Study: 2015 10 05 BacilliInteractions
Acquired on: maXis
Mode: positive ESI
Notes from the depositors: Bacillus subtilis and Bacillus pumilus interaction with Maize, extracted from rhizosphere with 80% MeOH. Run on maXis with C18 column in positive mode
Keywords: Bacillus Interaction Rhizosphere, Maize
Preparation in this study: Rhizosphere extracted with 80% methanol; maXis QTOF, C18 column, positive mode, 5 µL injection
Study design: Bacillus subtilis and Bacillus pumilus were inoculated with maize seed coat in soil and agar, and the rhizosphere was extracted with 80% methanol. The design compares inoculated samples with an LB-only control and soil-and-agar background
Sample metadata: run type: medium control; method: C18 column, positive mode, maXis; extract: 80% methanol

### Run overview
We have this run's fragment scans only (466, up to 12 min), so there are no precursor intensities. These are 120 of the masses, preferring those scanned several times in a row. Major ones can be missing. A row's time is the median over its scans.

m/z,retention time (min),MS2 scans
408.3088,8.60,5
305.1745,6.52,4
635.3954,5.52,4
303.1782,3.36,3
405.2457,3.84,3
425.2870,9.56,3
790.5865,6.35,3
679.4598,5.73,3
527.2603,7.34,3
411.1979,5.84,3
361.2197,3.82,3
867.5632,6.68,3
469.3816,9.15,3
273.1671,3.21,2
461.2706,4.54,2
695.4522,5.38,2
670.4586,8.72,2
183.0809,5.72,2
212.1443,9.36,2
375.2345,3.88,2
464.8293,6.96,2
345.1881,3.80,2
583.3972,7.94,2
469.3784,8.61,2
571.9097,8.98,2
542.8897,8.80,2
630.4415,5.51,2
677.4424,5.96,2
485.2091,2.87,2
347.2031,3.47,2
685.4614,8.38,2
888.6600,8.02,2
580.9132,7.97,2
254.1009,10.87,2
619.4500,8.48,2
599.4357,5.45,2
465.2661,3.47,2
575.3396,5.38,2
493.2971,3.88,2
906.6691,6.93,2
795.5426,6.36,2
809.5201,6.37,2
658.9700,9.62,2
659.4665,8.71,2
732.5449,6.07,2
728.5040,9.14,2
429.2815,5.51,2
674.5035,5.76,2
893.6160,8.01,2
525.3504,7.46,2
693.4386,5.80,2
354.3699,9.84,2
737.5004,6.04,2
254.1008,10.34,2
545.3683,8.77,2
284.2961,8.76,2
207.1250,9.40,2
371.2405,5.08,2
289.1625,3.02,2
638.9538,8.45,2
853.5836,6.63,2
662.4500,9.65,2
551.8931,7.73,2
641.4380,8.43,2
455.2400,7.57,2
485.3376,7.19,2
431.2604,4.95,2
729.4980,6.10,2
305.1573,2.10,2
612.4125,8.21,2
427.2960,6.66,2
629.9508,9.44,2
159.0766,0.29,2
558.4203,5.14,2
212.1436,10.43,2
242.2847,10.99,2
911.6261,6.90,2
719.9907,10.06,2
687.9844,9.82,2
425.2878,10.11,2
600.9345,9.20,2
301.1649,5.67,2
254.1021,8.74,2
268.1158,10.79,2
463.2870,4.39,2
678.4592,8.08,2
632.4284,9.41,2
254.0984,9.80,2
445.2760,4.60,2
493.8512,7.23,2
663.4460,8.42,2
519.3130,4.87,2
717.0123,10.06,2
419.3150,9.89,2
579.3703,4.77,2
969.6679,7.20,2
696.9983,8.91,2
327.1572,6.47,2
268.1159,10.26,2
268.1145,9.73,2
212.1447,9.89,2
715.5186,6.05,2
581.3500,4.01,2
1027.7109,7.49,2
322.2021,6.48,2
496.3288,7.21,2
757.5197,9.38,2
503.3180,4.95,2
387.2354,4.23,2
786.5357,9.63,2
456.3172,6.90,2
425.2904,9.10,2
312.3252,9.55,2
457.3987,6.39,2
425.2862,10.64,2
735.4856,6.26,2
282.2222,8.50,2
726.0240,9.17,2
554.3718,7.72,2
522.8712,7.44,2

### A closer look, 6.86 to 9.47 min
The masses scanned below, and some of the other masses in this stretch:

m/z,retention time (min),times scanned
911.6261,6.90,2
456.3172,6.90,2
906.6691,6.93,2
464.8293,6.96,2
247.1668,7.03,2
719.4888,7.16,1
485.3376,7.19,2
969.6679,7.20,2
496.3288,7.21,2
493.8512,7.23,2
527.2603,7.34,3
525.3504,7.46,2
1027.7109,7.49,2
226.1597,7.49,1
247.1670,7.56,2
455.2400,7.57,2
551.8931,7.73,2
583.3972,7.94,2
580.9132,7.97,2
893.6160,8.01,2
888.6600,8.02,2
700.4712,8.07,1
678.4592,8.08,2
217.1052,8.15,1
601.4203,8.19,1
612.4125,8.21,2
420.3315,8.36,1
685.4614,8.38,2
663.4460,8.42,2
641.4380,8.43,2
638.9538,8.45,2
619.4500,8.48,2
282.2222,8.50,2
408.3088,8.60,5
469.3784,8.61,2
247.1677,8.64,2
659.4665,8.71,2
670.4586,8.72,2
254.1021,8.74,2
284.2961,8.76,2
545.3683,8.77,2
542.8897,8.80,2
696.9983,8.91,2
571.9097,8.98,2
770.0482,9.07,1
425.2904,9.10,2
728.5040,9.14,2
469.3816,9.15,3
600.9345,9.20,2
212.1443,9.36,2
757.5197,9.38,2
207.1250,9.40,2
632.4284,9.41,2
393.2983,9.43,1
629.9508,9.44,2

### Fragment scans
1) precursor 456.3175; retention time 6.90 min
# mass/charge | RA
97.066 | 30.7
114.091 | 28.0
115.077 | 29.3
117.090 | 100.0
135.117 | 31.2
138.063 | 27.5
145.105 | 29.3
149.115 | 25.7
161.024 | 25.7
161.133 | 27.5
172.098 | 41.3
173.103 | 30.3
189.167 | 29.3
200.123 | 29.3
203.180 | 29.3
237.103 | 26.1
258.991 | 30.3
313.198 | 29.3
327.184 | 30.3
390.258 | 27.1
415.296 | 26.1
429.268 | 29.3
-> By mass alone: 161.133 C12H17+, 115.077 C6H11O2+, 97.066 C6H9O+.

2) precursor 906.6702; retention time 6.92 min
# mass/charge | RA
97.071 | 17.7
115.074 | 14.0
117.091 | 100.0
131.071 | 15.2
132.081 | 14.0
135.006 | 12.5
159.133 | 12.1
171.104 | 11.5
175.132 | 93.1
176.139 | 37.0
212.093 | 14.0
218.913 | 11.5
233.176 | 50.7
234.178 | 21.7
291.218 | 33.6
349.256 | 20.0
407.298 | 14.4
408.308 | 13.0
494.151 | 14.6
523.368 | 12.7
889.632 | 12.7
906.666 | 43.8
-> By mass alone: 132.081 C9H10N+.

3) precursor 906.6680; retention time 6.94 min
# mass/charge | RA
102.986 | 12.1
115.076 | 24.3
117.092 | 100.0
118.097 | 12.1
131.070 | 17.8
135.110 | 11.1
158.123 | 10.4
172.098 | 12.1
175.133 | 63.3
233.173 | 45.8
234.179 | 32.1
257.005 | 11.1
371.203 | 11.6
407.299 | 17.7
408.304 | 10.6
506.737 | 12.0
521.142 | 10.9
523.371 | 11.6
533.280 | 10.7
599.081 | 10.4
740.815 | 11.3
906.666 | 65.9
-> By mass alone: 117.092 C6H13O2+.

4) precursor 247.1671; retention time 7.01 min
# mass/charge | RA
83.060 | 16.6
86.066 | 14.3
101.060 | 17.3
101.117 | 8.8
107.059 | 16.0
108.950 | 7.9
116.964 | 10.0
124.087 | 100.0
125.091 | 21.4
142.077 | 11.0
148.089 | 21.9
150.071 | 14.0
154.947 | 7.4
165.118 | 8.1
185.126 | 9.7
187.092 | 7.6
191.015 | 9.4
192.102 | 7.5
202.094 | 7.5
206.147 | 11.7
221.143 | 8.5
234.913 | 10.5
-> Tentative composition C12H19N6+. The call may need more than this one scan.
Fragment ions:
  83.060 C4H7N2+
  124.087 C6H10N3+

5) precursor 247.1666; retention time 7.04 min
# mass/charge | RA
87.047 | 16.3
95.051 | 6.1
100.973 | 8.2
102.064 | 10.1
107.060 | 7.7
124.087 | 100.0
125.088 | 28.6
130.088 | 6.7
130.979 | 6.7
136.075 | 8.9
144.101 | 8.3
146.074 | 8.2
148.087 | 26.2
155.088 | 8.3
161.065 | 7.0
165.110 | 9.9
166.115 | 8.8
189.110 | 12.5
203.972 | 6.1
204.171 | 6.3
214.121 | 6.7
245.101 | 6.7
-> Tentative composition C12H19N6+. The call may need more than this one scan.
Fragment ions:
  107.060 C6H7N2+
  124.087 C6H10N3+
  148.087 C8H10N3+

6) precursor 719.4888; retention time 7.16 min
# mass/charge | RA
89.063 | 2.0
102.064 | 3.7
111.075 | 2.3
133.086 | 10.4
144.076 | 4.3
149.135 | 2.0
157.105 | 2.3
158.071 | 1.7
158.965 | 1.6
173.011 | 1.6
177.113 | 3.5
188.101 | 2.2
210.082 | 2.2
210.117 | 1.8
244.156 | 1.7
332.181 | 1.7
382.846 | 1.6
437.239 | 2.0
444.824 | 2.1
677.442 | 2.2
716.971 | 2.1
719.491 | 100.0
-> Neutral losses: C3H6 to 677.442. By mass alone: 144.076 C5H10N3O2+.

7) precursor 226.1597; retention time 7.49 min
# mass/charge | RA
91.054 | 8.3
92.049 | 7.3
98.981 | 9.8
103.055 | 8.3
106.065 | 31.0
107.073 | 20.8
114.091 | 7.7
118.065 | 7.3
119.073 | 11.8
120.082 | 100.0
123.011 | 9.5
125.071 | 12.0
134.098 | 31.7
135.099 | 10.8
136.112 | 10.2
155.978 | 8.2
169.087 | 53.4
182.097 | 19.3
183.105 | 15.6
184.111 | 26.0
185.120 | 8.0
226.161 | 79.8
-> Tentative composition C16H20N+.
Fragment ions:
  91.054 C7H7+
  92.049 C6H6N+
  103.055 C8H7+
  106.065 C7H8N+
  118.065 C8H8N+
  120.082 C8H10N+
  136.112 C9H14N+
  182.097 C13H12N+
  226.161 precursor

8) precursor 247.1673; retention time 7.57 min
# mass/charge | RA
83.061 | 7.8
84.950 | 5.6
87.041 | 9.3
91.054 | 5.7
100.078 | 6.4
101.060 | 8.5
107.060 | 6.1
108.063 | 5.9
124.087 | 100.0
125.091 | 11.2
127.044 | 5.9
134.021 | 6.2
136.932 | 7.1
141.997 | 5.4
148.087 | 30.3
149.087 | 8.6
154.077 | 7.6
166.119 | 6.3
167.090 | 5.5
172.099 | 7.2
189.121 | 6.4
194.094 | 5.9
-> Tentative composition C12H19N6+. This scan alone may not settle the call.
Fragment ions:
  83.061 C4H7N2+
  91.054 C7H7+
  107.060 C6H7N2+
  124.087 C6H10N3+
  148.087 C8H10N3+

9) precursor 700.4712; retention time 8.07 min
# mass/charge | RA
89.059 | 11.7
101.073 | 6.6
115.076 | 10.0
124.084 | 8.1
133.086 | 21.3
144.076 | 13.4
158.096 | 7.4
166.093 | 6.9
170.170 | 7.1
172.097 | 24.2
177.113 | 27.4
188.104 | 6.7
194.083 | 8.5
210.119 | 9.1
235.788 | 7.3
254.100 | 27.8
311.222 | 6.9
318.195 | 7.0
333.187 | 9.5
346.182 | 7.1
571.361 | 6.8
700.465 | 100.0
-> By mass alone: 144.076 C5H10N3O2+, 89.059 C4H9O2+.

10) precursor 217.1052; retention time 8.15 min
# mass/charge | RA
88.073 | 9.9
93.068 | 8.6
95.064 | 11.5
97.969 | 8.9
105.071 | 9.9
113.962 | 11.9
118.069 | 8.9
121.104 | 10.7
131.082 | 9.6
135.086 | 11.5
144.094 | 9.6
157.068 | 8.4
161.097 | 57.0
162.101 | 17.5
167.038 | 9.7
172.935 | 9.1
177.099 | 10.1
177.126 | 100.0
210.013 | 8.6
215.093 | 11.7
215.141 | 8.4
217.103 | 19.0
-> By mass alone: 105.071 C8H9+.

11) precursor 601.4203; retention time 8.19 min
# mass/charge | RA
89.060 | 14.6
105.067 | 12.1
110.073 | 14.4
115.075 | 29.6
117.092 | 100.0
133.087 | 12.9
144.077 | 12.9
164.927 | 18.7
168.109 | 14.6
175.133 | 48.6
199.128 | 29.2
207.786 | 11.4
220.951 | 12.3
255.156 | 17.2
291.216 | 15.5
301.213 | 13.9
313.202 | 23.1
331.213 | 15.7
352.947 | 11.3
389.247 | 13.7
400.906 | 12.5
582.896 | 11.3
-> By mass alone: 117.092 C6H13O2+, 89.060 C4H9O2+.

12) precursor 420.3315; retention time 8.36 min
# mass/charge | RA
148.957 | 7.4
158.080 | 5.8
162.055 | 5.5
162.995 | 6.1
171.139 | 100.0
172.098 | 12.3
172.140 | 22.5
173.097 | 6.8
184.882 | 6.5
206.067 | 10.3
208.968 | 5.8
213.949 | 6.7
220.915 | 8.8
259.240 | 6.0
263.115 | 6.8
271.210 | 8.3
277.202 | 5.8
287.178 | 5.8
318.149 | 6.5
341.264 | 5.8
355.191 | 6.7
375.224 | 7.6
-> Tentative composition C22H46NO6+.
Fragment ions:
  171.139 C10H19O2+
  172.098 C8H14NO3+
  173.097 C12H13O+
  259.240 C19H31+
  277.202 C14H29O5+

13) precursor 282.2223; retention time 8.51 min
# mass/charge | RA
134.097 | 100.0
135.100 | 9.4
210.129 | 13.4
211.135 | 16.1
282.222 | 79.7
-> Tentatively N-phenyl-4-(2,4,4-trimethylpentan-2-yl)aniline, CC(C)(C)CC(C)(C)c1ccc(Nc2ccccc2)cc1 (C20H27N, [M+H]+). Class: Benzene and substituted derivatives.
Fragment ions:
  134.097 C9H12N+
  210.129 C15H16N+
  282.222 precursor
Structure candidates for C20H27N [M+H]+, most likely first:
  58% N-phenyl-4-(2,4,4-trimethylpentan-2-yl)aniline, CC(C)(C)CC(C)(C)c1ccc(Nc2ccccc2)cc1
  10% DBDPA, CC(C)(C)c1ccc(Nc2ccc(C(C)(C)C)cc2)cc1
  6% 4-(2-methylheptan-2-yl)-N-phenylaniline, CCCCCC(C)(C)c1ccc(Nc2ccccc2)cc1
  26% not listed

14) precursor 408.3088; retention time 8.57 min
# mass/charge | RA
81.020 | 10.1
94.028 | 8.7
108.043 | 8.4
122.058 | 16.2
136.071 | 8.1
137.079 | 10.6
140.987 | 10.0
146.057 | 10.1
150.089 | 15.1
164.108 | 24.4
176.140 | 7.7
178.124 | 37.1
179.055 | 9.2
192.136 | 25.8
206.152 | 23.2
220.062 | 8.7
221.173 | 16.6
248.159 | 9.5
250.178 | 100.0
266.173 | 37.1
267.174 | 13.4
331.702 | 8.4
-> Tentative composition C24H42NO4+. This scan alone may not settle the call.

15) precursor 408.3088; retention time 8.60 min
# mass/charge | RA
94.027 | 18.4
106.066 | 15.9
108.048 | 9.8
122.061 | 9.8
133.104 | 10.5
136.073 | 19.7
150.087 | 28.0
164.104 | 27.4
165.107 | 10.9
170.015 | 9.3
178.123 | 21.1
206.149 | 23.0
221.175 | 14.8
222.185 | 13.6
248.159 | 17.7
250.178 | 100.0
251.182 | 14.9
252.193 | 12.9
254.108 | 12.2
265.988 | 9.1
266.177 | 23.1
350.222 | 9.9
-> Tentative composition C24H42NO4+. This scan alone may not settle the call.

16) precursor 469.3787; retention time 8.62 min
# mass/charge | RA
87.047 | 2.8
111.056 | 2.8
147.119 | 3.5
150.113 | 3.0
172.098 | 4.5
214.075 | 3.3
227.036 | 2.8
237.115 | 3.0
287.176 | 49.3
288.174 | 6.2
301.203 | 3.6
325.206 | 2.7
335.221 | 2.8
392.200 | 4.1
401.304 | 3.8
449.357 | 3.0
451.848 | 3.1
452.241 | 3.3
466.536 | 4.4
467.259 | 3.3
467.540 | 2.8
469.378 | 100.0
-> By mass alone: 150.113 C6H16NO3+, 111.056 C5H7N2O+.

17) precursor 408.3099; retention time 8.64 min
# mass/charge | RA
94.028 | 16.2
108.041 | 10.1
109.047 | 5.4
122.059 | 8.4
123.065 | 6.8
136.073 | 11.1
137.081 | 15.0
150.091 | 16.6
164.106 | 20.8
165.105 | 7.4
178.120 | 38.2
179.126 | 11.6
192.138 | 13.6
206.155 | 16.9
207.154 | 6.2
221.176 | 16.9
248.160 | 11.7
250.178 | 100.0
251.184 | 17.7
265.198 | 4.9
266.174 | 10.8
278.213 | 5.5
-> Tentative composition C24H42NO4+. This scan alone may not settle the call.
Fragment ions:
  94.028 C5H4NO+
  122.059 C7H8NO+
  123.065 C4H11O4+
  137.081 C5H13O4+
  150.091 C9H12NO+
  192.138 C12H18NO+
  206.155 C13H20NO+
  221.176 C11H25O4+
  250.178 C15H24NO2+
  266.174 C15H24NO3+
  278.213 C17H28NO2+

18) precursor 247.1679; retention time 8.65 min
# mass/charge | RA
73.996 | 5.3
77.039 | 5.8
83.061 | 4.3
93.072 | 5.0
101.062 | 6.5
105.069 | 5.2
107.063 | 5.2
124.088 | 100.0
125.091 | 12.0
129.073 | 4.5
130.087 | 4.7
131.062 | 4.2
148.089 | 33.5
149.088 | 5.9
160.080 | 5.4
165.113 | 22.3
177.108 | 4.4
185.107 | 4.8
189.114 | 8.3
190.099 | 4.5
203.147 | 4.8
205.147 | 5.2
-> Tentative composition C16H23O2+. This scan alone may not settle the call.
Fragment ions:
  77.039 C6H5+
  105.069 C8H9+

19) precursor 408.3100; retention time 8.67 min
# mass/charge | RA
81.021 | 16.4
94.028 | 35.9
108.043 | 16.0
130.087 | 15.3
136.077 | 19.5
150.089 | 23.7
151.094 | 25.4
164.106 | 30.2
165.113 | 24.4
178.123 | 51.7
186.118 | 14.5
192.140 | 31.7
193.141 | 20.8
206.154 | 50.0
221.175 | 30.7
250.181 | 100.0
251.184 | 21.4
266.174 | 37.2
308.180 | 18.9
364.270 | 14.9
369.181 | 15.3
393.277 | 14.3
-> Tentative composition C24H42NO4+.
Fragment ions:
  94.028 C5H4NO+
  108.043 C6H6NO+
  130.087 C6H12NO2+
  136.077 C8H10NO+
  164.106 C10H14NO+
  165.113 C7H17O4+
  178.123 C11H16NO+
  206.154 C13H20NO+
  221.175 C11H25O4+
  250.181 C15H24NO2+
  266.174 C15H24NO3+

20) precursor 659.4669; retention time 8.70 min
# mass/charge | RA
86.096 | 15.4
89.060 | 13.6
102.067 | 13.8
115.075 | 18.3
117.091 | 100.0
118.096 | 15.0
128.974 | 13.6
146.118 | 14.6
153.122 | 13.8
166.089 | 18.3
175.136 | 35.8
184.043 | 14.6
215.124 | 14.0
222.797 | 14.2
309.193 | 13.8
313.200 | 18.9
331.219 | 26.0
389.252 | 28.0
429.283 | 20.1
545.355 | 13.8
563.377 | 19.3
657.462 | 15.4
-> By mass alone: 89.060 C4H9O2+, 86.096 C5H12N+.

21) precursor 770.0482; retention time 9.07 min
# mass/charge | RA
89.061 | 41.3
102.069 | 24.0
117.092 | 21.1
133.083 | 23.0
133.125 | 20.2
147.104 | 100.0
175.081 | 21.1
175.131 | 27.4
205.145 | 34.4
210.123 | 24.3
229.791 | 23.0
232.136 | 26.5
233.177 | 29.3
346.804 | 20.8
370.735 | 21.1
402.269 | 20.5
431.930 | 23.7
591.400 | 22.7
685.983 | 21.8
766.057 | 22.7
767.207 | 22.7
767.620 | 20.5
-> By mass alone: 117.092 C6H13O2+, 89.061 C4H9O2+.

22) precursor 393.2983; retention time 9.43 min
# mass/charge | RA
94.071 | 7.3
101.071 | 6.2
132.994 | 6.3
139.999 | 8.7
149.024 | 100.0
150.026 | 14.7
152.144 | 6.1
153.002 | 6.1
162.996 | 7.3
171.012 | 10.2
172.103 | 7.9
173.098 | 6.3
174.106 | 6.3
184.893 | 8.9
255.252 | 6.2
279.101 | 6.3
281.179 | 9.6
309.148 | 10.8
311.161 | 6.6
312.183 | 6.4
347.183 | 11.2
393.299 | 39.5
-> Tentative composition C22H42NaO4+. The call may need more than this one scan.

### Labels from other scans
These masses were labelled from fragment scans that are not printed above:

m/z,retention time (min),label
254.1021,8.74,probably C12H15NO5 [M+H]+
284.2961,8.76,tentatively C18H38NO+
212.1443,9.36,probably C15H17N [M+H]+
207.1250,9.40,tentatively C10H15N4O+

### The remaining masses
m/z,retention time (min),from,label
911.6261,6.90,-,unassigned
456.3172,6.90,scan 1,unassigned
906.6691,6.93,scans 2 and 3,unassigned
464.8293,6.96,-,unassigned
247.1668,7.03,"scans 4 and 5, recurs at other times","tentatively C12H19N6+ (perhaps background, or a peak's tail)"
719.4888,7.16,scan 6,unassigned
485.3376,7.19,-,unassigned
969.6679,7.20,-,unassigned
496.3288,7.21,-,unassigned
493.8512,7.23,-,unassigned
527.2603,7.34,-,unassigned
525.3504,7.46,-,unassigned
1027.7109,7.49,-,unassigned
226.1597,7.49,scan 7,tentatively C16H20N+
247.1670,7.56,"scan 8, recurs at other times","tentatively C12H19N6+ (perhaps background, or a peak's tail)"
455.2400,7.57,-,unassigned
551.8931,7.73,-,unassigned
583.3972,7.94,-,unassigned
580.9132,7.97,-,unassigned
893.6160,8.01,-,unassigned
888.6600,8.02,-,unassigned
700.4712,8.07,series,"probably an ethoxylated polymer, one of a series 44.026 Da apart in neutral mass"
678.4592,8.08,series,"probably an ethoxylated polymer, one of a series 44.026 Da apart in neutral mass"
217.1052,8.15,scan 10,unassigned
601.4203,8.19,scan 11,unassigned
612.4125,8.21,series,"probably an ethoxylated polymer, one of a series 44.026 Da apart in neutral mass"
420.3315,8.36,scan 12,tentatively C22H46NO6+
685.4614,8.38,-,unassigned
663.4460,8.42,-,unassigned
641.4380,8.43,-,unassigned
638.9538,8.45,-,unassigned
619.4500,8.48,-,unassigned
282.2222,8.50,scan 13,"tentatively N-phenyl-4-(2,4,4-trimethylpentan-2-yl)aniline, C20H27N [M+H]+, usually a lab contaminant"
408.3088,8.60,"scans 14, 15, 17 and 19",tentatively C24H42NO4+
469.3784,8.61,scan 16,unassigned
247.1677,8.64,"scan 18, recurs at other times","tentatively C16H23O2+ (perhaps background, or a peak's tail)"
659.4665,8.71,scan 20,unassigned
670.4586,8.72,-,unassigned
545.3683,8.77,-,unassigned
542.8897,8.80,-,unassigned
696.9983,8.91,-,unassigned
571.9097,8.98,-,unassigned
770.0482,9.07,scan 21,unassigned
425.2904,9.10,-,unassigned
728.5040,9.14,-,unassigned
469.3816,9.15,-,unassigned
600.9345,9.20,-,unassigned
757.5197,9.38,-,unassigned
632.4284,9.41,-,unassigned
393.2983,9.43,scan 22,tentatively C22H42NaO4+
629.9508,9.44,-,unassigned